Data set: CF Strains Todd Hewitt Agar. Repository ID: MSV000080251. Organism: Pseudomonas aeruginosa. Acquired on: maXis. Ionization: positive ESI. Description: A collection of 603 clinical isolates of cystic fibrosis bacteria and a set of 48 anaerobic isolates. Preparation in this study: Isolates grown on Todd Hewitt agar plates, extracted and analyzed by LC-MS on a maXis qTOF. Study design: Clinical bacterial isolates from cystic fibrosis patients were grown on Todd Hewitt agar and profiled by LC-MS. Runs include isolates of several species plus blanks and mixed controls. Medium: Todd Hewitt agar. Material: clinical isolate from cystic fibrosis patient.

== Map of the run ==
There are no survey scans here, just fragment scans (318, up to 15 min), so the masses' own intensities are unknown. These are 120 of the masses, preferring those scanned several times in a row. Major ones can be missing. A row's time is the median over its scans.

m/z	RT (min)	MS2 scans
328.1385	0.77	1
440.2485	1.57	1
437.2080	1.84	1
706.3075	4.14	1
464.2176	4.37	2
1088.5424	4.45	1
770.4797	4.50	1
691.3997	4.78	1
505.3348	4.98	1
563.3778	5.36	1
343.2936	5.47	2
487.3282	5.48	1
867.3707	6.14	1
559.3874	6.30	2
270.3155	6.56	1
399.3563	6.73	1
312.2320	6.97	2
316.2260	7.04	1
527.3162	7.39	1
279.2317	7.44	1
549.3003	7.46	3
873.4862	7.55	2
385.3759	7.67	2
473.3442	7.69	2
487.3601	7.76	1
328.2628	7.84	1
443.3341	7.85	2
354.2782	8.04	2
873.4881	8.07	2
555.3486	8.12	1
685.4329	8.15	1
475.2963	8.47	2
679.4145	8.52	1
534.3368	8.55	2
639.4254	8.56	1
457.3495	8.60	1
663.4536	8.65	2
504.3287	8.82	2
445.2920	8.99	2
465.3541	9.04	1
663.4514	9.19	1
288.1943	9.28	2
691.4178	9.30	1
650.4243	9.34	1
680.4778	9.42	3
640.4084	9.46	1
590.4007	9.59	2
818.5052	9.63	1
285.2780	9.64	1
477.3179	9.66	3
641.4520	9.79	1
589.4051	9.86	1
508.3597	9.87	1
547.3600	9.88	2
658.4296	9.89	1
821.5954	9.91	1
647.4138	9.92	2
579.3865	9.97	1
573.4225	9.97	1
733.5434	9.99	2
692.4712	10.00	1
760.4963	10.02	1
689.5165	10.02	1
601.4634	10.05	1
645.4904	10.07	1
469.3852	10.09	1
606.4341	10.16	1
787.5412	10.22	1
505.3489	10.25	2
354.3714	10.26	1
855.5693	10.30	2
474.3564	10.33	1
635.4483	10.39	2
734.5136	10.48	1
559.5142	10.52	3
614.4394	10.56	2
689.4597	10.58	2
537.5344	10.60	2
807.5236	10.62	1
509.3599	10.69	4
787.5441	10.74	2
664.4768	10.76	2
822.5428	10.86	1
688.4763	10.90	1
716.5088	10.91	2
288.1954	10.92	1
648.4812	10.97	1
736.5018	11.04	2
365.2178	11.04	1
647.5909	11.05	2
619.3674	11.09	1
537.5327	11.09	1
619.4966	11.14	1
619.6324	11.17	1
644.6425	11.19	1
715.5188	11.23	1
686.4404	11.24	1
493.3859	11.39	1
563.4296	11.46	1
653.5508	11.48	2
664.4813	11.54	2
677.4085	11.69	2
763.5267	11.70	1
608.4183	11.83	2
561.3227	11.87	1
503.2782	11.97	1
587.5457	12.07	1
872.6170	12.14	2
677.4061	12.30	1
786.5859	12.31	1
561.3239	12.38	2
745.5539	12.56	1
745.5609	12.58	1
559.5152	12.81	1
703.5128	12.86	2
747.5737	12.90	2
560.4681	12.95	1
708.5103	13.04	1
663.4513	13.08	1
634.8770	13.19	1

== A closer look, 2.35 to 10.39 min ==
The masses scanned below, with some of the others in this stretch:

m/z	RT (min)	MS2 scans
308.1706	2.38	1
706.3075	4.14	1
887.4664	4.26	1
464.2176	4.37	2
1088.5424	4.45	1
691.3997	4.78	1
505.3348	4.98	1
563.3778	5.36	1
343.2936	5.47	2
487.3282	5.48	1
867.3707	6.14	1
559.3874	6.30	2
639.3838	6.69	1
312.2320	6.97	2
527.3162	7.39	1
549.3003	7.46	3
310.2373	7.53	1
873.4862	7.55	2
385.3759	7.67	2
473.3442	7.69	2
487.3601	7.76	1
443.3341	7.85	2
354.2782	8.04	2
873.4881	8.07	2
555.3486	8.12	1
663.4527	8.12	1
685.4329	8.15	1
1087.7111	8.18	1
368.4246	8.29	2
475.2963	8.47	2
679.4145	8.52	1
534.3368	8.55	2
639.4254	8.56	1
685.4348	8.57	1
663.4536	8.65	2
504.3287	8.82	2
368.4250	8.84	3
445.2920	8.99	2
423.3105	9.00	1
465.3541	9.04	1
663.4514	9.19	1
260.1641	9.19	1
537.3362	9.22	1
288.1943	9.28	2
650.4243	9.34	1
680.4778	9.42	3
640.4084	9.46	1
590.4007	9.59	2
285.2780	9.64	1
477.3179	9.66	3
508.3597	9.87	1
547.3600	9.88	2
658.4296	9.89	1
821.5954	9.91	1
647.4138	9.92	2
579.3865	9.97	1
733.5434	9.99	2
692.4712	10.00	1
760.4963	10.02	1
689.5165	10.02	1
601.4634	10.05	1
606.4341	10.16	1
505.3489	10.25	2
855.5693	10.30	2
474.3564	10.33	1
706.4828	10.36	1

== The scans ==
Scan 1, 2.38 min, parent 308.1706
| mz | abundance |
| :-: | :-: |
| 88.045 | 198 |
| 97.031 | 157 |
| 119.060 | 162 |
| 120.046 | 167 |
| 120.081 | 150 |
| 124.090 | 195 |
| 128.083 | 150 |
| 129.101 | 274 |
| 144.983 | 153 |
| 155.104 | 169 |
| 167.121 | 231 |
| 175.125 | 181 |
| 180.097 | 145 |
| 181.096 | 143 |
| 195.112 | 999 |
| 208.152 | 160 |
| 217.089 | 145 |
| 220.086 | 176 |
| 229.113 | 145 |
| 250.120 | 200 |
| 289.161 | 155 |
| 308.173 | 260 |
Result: Fragments with one fitting formula: 120.081 C8H10N+. Commonly read as 120.081 (phenylalanine immonium), though other structures fit.

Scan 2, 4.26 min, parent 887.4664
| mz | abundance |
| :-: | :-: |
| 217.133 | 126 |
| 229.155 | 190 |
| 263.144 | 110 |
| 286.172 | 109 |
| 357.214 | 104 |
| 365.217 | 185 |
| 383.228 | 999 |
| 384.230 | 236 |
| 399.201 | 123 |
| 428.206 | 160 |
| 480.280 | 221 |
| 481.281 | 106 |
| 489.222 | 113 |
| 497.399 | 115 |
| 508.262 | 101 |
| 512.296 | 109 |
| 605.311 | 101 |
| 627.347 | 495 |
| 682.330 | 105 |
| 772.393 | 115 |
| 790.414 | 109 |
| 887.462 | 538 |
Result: Tentative composition C46H63N8O10+. Another ion of the same compound would help confirm this. Confidence 0.59.
Peaks: m/z 887.462 C46H63N8O10+ precursor; m/z 790.414 C41H56N7O9+ loss of C5H7NO; m/z 772.393 C42H54N5O9+ loss of C4H9N3O; m/z 286.172 C8H24N5O6+; m/z 229.155 C11H21N2O3+; m/z 217.133 C13H17N2O+

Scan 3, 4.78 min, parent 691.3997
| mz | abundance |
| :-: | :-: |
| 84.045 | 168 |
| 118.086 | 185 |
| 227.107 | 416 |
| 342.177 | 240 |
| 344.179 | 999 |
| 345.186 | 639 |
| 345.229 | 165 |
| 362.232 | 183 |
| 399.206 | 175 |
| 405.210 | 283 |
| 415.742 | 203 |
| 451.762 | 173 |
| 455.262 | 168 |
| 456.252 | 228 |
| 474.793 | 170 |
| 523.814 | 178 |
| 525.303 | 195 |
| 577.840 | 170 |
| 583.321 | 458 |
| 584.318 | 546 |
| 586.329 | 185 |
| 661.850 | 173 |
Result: Fragments with one fitting formula: 118.086 C5H12NO2+, 84.045 C4H6NO+. Commonly read as 84.045 (glutamate or glutamine fragment), though other structures fit.

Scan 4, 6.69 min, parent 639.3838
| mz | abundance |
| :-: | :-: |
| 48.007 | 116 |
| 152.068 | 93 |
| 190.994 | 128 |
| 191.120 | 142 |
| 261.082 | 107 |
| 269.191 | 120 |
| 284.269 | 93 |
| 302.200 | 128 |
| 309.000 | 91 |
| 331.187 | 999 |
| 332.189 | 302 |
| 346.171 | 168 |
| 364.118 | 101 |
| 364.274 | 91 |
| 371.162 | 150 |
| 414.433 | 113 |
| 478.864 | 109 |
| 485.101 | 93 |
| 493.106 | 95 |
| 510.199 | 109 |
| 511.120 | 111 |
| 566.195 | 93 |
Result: Tentative composition C36H56NaO8+. This scan alone may not settle the call. Confidence 0.83.
Peaks: m/z 269.191 C19H25O+; m/z 190.994 C7H4NaO5+

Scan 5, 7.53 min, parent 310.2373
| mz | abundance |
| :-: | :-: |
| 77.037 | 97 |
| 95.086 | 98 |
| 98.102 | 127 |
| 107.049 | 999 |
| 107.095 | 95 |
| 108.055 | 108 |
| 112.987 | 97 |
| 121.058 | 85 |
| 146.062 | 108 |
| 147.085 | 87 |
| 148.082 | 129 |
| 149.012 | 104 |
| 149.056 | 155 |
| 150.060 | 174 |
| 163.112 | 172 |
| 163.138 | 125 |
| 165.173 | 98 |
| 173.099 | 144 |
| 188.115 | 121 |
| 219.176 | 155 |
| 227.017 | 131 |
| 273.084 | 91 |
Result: The ion is C18H32NO3+. Some main peaks are unassigned, so the spectrum may be mixed.

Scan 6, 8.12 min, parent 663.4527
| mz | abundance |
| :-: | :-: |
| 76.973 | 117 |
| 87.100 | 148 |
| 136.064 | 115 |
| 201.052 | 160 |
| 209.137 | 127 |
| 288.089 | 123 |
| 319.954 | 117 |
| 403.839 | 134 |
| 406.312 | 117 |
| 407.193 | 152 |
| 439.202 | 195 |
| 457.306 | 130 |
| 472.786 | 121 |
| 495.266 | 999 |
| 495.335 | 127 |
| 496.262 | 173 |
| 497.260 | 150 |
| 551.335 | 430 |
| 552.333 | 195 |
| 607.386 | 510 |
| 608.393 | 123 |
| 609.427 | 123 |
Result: Tentatively Tris(2,4-di-tert-butylphenyl)phosphate, CC(C)(C)c1ccc(OP(=O)(Oc2ccc(C(C)(C)C)cc2C(C)(C)C)Oc2ccc(C(C)(C)C)cc2C(C)(C)C)c(C(C)(C)C)c1 or a related isomer (C42H63O4P, [M+H]+).

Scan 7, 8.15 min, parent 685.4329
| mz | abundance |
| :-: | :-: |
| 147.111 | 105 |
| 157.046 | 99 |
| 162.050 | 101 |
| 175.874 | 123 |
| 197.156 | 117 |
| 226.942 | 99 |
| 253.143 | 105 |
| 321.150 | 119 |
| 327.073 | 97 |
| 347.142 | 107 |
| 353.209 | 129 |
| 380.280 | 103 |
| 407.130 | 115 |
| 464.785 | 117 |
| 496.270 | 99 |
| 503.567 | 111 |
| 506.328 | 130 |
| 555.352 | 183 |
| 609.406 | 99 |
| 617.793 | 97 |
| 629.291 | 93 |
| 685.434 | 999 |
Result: Comes out with scan 6, and together they fit one molecule, C42H63O4P, as [M+H]+ there and [M+Na]+ here. The ion is then C42H63NaO4P+.

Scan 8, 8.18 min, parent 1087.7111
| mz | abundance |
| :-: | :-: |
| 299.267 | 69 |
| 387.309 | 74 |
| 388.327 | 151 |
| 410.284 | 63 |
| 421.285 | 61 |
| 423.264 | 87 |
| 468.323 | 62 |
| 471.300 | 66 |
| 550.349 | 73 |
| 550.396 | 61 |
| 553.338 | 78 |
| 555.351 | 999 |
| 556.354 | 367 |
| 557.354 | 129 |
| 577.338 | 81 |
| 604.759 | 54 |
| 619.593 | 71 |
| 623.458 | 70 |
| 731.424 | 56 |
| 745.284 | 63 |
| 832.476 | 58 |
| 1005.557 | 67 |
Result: Tentative composition C56H104NaO18+. Another ion of the same compound would help confirm this. Some main peaks are unassigned, so the spectrum may be mixed.

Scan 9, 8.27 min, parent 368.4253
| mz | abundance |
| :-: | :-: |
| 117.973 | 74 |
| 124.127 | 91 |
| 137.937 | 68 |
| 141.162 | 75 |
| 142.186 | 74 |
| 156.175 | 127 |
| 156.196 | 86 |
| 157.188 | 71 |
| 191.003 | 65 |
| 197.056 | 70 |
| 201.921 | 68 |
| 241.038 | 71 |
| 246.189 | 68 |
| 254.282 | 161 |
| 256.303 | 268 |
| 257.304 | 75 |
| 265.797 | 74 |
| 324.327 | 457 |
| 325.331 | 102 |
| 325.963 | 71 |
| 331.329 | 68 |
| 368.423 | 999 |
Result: Likely formula C25H54N ([M]+, ion C25H54N+).

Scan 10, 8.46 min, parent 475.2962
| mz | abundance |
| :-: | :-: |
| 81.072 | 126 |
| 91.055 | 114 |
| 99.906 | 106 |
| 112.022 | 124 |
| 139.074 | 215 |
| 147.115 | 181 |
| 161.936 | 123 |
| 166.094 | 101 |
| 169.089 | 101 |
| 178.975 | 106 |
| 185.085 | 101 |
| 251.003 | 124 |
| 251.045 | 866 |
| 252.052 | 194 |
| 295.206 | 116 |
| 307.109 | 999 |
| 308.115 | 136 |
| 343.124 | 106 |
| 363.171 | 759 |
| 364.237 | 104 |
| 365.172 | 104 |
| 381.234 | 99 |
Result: Tentative composition C28H44O4P+. Confidence 0.63.
Ranked candidates for C28H43O4P [M+H]+: CC(C)(C)CC(C)(C)c1ccc(OP(=O)(O)Oc2ccc(C(C)(C)CC(C)(C)C)cc2)cc1, p=0.33; bis(2,4-ditert-butylphenyl) hydrogen phosphate, CC(C)(C)c1ccc(OP(=O)(O)Oc2ccc(C(C)(C)C)cc2C(C)(C)C)c(C(C)(C)C)c1, p=0.06; bis(4-tert-butylphenyl) 2-ethylhexyl phosphate, CCCCC(CC)COP(=O)(Oc1ccc(C(C)(C)C)cc1)Oc1ccc(C(C)(C)C)cc1, p=0.06; bis(4-octylphenyl) hydrogen phosphate, CCCCCCCCc1ccc(OP(=O)(O)Oc2ccc(CCCCCCCC)cc2)cc1, p=0.04; not listed, p=0.51
Peaks: m/z 363.171 C20H28O4P+ loss of C8H16; m/z 307.109 C16H20O4P+ loss of C12H24; m/z 295.206 C21H27O+ loss of C7H17O3P; m/z 251.045 C12H12O4P+; m/z 91.055 C7H7+

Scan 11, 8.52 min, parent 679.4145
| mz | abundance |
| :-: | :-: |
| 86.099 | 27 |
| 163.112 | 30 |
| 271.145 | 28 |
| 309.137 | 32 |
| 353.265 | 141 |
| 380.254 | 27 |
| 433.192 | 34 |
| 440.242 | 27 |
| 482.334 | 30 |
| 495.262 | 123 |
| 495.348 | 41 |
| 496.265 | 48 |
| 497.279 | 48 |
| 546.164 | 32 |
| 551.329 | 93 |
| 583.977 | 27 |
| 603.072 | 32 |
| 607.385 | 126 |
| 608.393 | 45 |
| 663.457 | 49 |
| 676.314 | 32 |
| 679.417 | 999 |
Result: Tentative composition C39H60NaO8+. Another ion of the same compound would help confirm this.

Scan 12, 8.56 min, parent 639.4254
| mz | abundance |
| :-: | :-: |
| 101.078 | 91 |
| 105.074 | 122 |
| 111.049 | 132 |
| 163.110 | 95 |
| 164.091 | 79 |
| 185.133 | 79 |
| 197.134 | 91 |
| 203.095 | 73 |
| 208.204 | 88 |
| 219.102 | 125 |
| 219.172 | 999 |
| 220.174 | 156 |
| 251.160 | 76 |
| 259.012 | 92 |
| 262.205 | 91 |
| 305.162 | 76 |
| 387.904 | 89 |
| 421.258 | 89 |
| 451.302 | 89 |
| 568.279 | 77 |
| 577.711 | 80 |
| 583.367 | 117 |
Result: Tentative composition C39H59O7+. Another ion of the same compound would help confirm this. Confidence 0.84.
Peaks: m/z 451.302 C26H43O6+ loss of C13H16O; m/z 421.258 C24H37O6+; m/z 219.172 C15H23O+; m/z 219.102 C13H15O3+; m/z 185.133 C14H17+

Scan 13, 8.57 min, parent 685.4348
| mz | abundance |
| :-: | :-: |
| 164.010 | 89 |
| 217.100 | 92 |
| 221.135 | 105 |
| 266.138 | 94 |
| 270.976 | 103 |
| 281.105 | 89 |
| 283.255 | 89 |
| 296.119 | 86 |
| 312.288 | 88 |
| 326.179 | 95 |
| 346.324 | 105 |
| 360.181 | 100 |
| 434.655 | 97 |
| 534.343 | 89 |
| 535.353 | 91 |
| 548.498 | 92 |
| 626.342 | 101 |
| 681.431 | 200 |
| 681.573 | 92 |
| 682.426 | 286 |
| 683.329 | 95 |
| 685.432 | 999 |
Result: The ion is C42H63NaO4P+. Another ion of the same compound would help confirm this.

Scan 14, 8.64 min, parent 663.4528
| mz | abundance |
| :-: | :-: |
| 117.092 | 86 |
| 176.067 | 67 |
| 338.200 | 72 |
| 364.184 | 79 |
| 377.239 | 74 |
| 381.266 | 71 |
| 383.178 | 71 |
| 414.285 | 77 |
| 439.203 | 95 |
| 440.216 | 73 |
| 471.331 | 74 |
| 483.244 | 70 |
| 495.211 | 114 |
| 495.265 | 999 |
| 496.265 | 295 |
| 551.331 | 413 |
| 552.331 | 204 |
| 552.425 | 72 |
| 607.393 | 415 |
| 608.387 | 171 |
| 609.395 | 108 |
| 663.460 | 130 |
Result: Likely Tris(2,4-di-tert-butylphenyl)phosphate, CC(C)(C)c1ccc(OP(=O)(Oc2ccc(C(C)(C)C)cc2C(C)(C)C)Oc2ccc(C(C)(C)C)cc2C(C)(C)C)c(C(C)(C)C)c1 (C42H63O4P, [M+H]+). Confidence 0.79. Class: Organic phosphoric acids and derivatives.
Ranked candidates for C42H63O4P [M+H]+: Tris(2,4-di-tert-butylphenyl)phosphate, CC(C)(C)c1ccc(OP(=O)(Oc2ccc(C(C)(C)C)cc2C(C)(C)C)Oc2ccc(C(C)(C)C)cc2C(C)(C)C)c(C(C)(C)C)c1, p=0.79; tris(2,6-ditert-butylphenyl) phosphate, CC(C)(C)c1cccc(C(C)(C)C)c1OP(=O)(Oc1c(C(C)(C)C)cccc1C(C)(C)C)Oc1c(C(C)(C)C)cccc1C(C)(C)C, p=0.03; tris(2,5-ditert-butylphenyl) phosphate, CC(C)(C)c1ccc(C(C)(C)C)c(OP(=O)(Oc2cc(C(C)(C)C)ccc2C(C)(C)C)Oc2cc(C(C)(C)C)ccc2C(C)(C)C)c1, p=0.03; not listed, p=0.15
Peaks: m/z 607.393 C38H56O4P+ loss of C4H8; m/z 551.331 C34H48O4P+ loss of C8H16; m/z 495.265 C30H40O4P+ loss of C12H24; m/z 439.203 C26H32O4P+; m/z 383.178 C23H28O3P+

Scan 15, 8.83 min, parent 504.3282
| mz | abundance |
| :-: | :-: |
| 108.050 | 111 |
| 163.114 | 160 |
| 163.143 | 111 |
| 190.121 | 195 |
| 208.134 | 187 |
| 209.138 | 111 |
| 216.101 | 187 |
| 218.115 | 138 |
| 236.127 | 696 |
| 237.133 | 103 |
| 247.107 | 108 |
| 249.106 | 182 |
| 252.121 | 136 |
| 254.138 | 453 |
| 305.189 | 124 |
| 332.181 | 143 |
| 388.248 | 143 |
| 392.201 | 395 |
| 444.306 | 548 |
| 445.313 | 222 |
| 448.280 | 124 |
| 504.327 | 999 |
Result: Ranked ion formulas (unconfirmed): C24H46N3O8+, score 0.09. Neutral losses: C2H4O2 to 444.306. Fragments with one fitting formula: 163.143 C7H19N2O2+.

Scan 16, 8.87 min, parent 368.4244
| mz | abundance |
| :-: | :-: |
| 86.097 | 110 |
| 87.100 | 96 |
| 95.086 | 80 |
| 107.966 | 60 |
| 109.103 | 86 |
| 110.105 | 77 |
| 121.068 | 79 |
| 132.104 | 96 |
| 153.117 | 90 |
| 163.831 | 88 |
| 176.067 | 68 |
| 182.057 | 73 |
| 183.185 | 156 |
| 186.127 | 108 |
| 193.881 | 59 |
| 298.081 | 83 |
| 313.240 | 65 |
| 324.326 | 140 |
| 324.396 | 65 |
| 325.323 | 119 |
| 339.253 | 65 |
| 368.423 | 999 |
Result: Tentative composition C25H54N+. This scan alone may not settle the call.

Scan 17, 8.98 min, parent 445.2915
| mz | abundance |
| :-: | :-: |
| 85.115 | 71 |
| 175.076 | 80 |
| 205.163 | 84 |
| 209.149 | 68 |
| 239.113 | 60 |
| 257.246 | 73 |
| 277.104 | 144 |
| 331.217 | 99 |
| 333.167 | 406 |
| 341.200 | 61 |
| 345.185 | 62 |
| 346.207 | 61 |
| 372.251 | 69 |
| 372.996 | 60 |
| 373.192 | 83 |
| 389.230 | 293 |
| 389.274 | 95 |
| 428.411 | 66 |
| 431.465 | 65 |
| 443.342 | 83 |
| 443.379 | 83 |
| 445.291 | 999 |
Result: Tentative composition C25H42NaO5+. Another ion of the same compound would help confirm this.

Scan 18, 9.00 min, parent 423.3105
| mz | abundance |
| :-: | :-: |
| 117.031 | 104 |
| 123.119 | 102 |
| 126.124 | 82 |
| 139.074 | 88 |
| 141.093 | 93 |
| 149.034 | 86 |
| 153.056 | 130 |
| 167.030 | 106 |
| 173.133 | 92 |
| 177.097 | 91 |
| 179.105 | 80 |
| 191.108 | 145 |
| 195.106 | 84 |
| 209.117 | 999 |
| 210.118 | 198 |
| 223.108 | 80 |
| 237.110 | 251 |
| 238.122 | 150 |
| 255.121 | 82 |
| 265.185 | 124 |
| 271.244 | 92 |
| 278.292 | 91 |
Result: Tentative composition C25H43O5+. Confidence 0.82.
Peaks: m/z 255.121 C13H19O5+ loss of C12H24; m/z 237.110 C13H17O4+ loss of C12H26O; m/z 209.117 C12H17O3+; m/z 179.105 C11H15O2+; m/z 173.133 C13H17+; m/z 139.074 C8H11O2+

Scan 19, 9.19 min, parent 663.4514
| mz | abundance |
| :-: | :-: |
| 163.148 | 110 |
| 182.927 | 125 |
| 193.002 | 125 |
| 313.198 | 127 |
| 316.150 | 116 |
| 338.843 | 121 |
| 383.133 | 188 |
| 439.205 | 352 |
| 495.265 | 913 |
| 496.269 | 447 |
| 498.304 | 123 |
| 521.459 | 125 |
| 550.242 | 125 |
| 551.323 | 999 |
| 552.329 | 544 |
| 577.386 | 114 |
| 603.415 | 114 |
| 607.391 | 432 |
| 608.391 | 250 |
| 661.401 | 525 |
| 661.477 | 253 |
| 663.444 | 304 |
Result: Likely Tris(2,4-di-tert-butylphenyl)phosphate, CC(C)(C)c1ccc(OP(=O)(Oc2ccc(C(C)(C)C)cc2C(C)(C)C)Oc2ccc(C(C)(C)C)cc2C(C)(C)C)c(C(C)(C)C)c1 (C42H63O4P, [M+H]+).

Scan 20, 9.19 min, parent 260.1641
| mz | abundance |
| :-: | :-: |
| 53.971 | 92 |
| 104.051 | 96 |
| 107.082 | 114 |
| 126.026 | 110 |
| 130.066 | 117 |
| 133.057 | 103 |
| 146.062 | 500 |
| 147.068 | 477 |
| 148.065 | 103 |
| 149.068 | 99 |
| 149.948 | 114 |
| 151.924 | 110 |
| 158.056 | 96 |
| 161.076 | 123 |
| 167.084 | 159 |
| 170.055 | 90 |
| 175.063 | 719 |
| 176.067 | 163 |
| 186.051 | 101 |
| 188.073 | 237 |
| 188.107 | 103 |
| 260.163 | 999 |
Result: Tentatively 2-heptyl-3-hydroxy-4(1H)-Quinolone, CCCCCCCc1nc2ccccc2c(O)c1O (C16H21NO2, [M+H]+).

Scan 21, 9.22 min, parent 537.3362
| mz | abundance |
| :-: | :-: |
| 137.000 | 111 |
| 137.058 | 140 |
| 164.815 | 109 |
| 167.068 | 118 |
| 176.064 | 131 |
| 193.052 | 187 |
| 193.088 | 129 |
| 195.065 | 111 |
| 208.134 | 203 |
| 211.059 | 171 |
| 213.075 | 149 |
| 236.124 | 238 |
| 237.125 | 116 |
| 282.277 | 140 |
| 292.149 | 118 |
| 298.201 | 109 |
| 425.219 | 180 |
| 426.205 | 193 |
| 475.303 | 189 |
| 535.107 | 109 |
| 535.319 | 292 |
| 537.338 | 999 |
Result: Tentative composition C28H50NaO8+. The call may need more than this one scan.

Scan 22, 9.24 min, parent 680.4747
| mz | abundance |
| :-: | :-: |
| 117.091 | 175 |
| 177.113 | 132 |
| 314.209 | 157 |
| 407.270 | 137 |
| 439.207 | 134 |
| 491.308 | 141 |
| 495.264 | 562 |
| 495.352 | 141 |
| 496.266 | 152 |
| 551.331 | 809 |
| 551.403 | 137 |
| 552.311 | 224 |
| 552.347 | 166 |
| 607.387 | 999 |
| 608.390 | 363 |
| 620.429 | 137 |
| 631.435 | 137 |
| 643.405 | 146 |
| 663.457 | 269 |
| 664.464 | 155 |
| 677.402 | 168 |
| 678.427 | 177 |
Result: Tentatively Tris(2,4-di-tert-butylphenyl)phosphate, CC(C)(C)c1ccc(OP(=O)(Oc2ccc(C(C)(C)C)cc2C(C)(C)C)Oc2ccc(C(C)(C)C)cc2C(C)(C)C)c(C(C)(C)C)c1 (C42H63O4P, [M+NH4]+). This scan alone may not settle the call. Confidence 0.61.
Ranked candidates for C42H63O4P [M+NH4]+: Tris(2,4-di-tert-butylphenyl)phosphate, CC(C)(C)c1ccc(OP(=O)(Oc2ccc(C(C)(C)C)cc2C(C)(C)C)Oc2ccc(C(C)(C)C)cc2C(C)(C)C)c(C(C)(C)C)c1, p=0.61; not listed, p=0.39
Peaks: m/z 663.457 C42H64O4P+ loss of NH3; m/z 607.387 C38H56O4P+ loss of C4H11N; m/z 551.331 C34H48O4P+ loss of C8H19N; m/z 495.264 C30H40O4P+ loss of C12H27N; m/z 407.270 C24H40O3P+

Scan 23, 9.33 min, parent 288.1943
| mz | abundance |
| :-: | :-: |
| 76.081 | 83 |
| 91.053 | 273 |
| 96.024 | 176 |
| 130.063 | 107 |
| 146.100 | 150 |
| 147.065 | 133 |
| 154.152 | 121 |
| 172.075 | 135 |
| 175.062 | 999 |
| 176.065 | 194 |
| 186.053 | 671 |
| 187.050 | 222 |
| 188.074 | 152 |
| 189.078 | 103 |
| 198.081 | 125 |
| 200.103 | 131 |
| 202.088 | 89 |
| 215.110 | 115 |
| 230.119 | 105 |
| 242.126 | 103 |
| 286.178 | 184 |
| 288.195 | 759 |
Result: Tentative composition C18H26NO2+. Some main peaks are unassigned, so the spectrum may be mixed.

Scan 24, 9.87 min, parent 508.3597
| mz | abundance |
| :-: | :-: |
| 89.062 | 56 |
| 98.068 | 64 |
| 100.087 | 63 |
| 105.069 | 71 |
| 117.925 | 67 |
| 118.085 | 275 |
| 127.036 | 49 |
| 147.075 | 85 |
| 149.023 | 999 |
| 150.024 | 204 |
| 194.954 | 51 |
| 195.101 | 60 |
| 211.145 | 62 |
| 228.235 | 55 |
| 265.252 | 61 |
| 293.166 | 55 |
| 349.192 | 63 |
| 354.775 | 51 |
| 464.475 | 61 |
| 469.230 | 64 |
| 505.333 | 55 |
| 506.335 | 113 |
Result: Fragments with one fitting formula: 147.075 C5H11N2O3+, 118.085 C5H12NO2+, 105.069 C8H9+.

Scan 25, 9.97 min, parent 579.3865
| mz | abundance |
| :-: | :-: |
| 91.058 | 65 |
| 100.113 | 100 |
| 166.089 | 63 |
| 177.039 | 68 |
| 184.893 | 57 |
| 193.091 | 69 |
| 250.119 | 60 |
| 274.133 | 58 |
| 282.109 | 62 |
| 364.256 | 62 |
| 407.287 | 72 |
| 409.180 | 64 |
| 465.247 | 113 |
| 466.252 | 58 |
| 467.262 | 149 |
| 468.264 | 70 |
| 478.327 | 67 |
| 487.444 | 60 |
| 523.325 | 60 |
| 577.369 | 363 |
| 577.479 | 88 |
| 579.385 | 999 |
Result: Neutral losses: C4H8 to 523.325. Fragments with one fitting formula: 100.113 C6H14N+.

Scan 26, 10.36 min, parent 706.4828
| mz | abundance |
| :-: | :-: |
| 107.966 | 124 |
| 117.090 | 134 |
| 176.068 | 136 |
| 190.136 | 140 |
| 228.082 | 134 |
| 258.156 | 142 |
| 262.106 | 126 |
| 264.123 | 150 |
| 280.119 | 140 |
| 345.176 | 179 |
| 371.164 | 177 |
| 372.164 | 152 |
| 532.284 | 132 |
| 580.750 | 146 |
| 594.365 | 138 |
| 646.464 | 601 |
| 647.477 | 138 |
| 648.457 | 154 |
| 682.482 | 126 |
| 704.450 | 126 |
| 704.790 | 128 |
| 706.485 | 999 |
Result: Neutral losses: C2H4O2 to 646.464.

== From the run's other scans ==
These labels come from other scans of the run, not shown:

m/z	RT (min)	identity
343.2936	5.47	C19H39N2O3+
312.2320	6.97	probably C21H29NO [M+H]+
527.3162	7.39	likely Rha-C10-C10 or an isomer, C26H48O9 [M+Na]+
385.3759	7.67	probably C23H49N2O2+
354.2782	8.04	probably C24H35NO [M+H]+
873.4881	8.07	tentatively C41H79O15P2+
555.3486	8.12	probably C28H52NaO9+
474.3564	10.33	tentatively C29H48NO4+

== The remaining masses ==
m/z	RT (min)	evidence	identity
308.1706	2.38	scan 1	unlabelled
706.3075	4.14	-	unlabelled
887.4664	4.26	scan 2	tentatively C46H63N8O10+
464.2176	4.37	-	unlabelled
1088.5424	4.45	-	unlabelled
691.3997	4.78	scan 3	unlabelled
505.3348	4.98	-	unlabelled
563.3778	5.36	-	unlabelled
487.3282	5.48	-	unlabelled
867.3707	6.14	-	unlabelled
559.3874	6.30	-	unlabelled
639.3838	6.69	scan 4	tentatively C36H56NaO8+
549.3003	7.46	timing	probably [M+2Na-H]+ of the molecule that gives 527.3162 (likely Rha-C10-C10 or an isomer)
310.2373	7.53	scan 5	probably C18H32NO3+ (the spectrum may be mixed)
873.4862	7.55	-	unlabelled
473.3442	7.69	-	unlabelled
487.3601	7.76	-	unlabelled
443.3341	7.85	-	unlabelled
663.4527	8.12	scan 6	tentatively Tris(2,4-di-tert-butylphenyl)phosphate or an isomer, C42H63O4P [M+H]+, usually a lab contaminant
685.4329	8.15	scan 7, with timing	probably [M+Na]+ of the molecule that gives 663.4527 (tentatively Tris(2,4-di-tert-butylphenyl)phosphate or an isomer), usually a lab contaminant
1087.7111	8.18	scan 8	tentatively C56H104NaO18+ (the spectrum may be mixed)
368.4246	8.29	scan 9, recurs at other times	probably C25H54N [M]+ (perhaps background, or a peak's tail)
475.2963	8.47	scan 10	tentatively C28H44O4P+
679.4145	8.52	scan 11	tentatively C39H60NaO8+
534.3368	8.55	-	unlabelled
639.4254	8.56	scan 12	tentatively C39H59O7+
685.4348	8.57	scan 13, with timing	probably [M+Na]+ of the molecule that gives 663.4536 (likely Tris(2,4-di-tert-butylphenyl)phosphate), usually a lab contaminant
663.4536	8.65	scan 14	likely Tris(2,4-di-tert-butylphenyl)phosphate, C42H63O4P [M+H]+, usually a lab contaminant
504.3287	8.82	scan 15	unlabelled
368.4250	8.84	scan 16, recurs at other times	tentatively C25H54N+ (perhaps background, or a peak's tail)
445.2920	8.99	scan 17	tentatively C25H42NaO5+
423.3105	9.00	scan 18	tentatively C25H43O5+
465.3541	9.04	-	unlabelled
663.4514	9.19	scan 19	likely Tris(2,4-di-tert-butylphenyl)phosphate, C42H63O4P [M+H]+, usually a lab contaminant
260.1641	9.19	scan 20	tentatively 2-heptyl-3-hydroxy-4(1H)-Quinolone, C16H21NO2 [M+H]+
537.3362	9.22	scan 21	tentatively C28H50NaO8+
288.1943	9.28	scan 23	tentatively C18H26NO2+ (the spectrum may be mixed)
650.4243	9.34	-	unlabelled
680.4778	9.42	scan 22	tentatively Tris(2,4-di-tert-butylphenyl)phosphate, C42H63O4P [M+NH4]+, usually a lab contaminant
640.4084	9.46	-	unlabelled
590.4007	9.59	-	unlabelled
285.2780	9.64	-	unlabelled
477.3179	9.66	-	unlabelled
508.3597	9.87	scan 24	unlabelled
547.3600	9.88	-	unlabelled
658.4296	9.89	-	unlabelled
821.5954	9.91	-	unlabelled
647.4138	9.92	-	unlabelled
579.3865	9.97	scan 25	unlabelled
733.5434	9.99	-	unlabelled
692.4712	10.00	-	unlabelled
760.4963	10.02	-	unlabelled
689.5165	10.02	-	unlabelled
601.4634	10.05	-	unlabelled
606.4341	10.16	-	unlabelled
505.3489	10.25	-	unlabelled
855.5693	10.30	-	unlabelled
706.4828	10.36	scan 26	unlabelled

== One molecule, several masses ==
- At 7.39 min, 2 masses probably come from one molecule, likely Rha-C10-C10 or an isomer (C26H48O9): 527.3162 [M+Na]+ and 549.3003 [M+2Na-H]+.
- At 8.12 min, 2 masses probably come from one molecule, tentatively Tris(2,4-di-tert-butylphenyl)phosphate or an isomer (C42H63O4P), usually a lab contaminant: 663.4527 [M+H]+ and 685.4329 [M+Na]+.
- At 8.65 min, 2 masses probably come from one molecule, likely Tris(2,4-di-tert-butylphenyl)phosphate (C42H63O4P), usually a lab contaminant: 663.4536 [M+H]+ and 685.4348 [M+Na]+.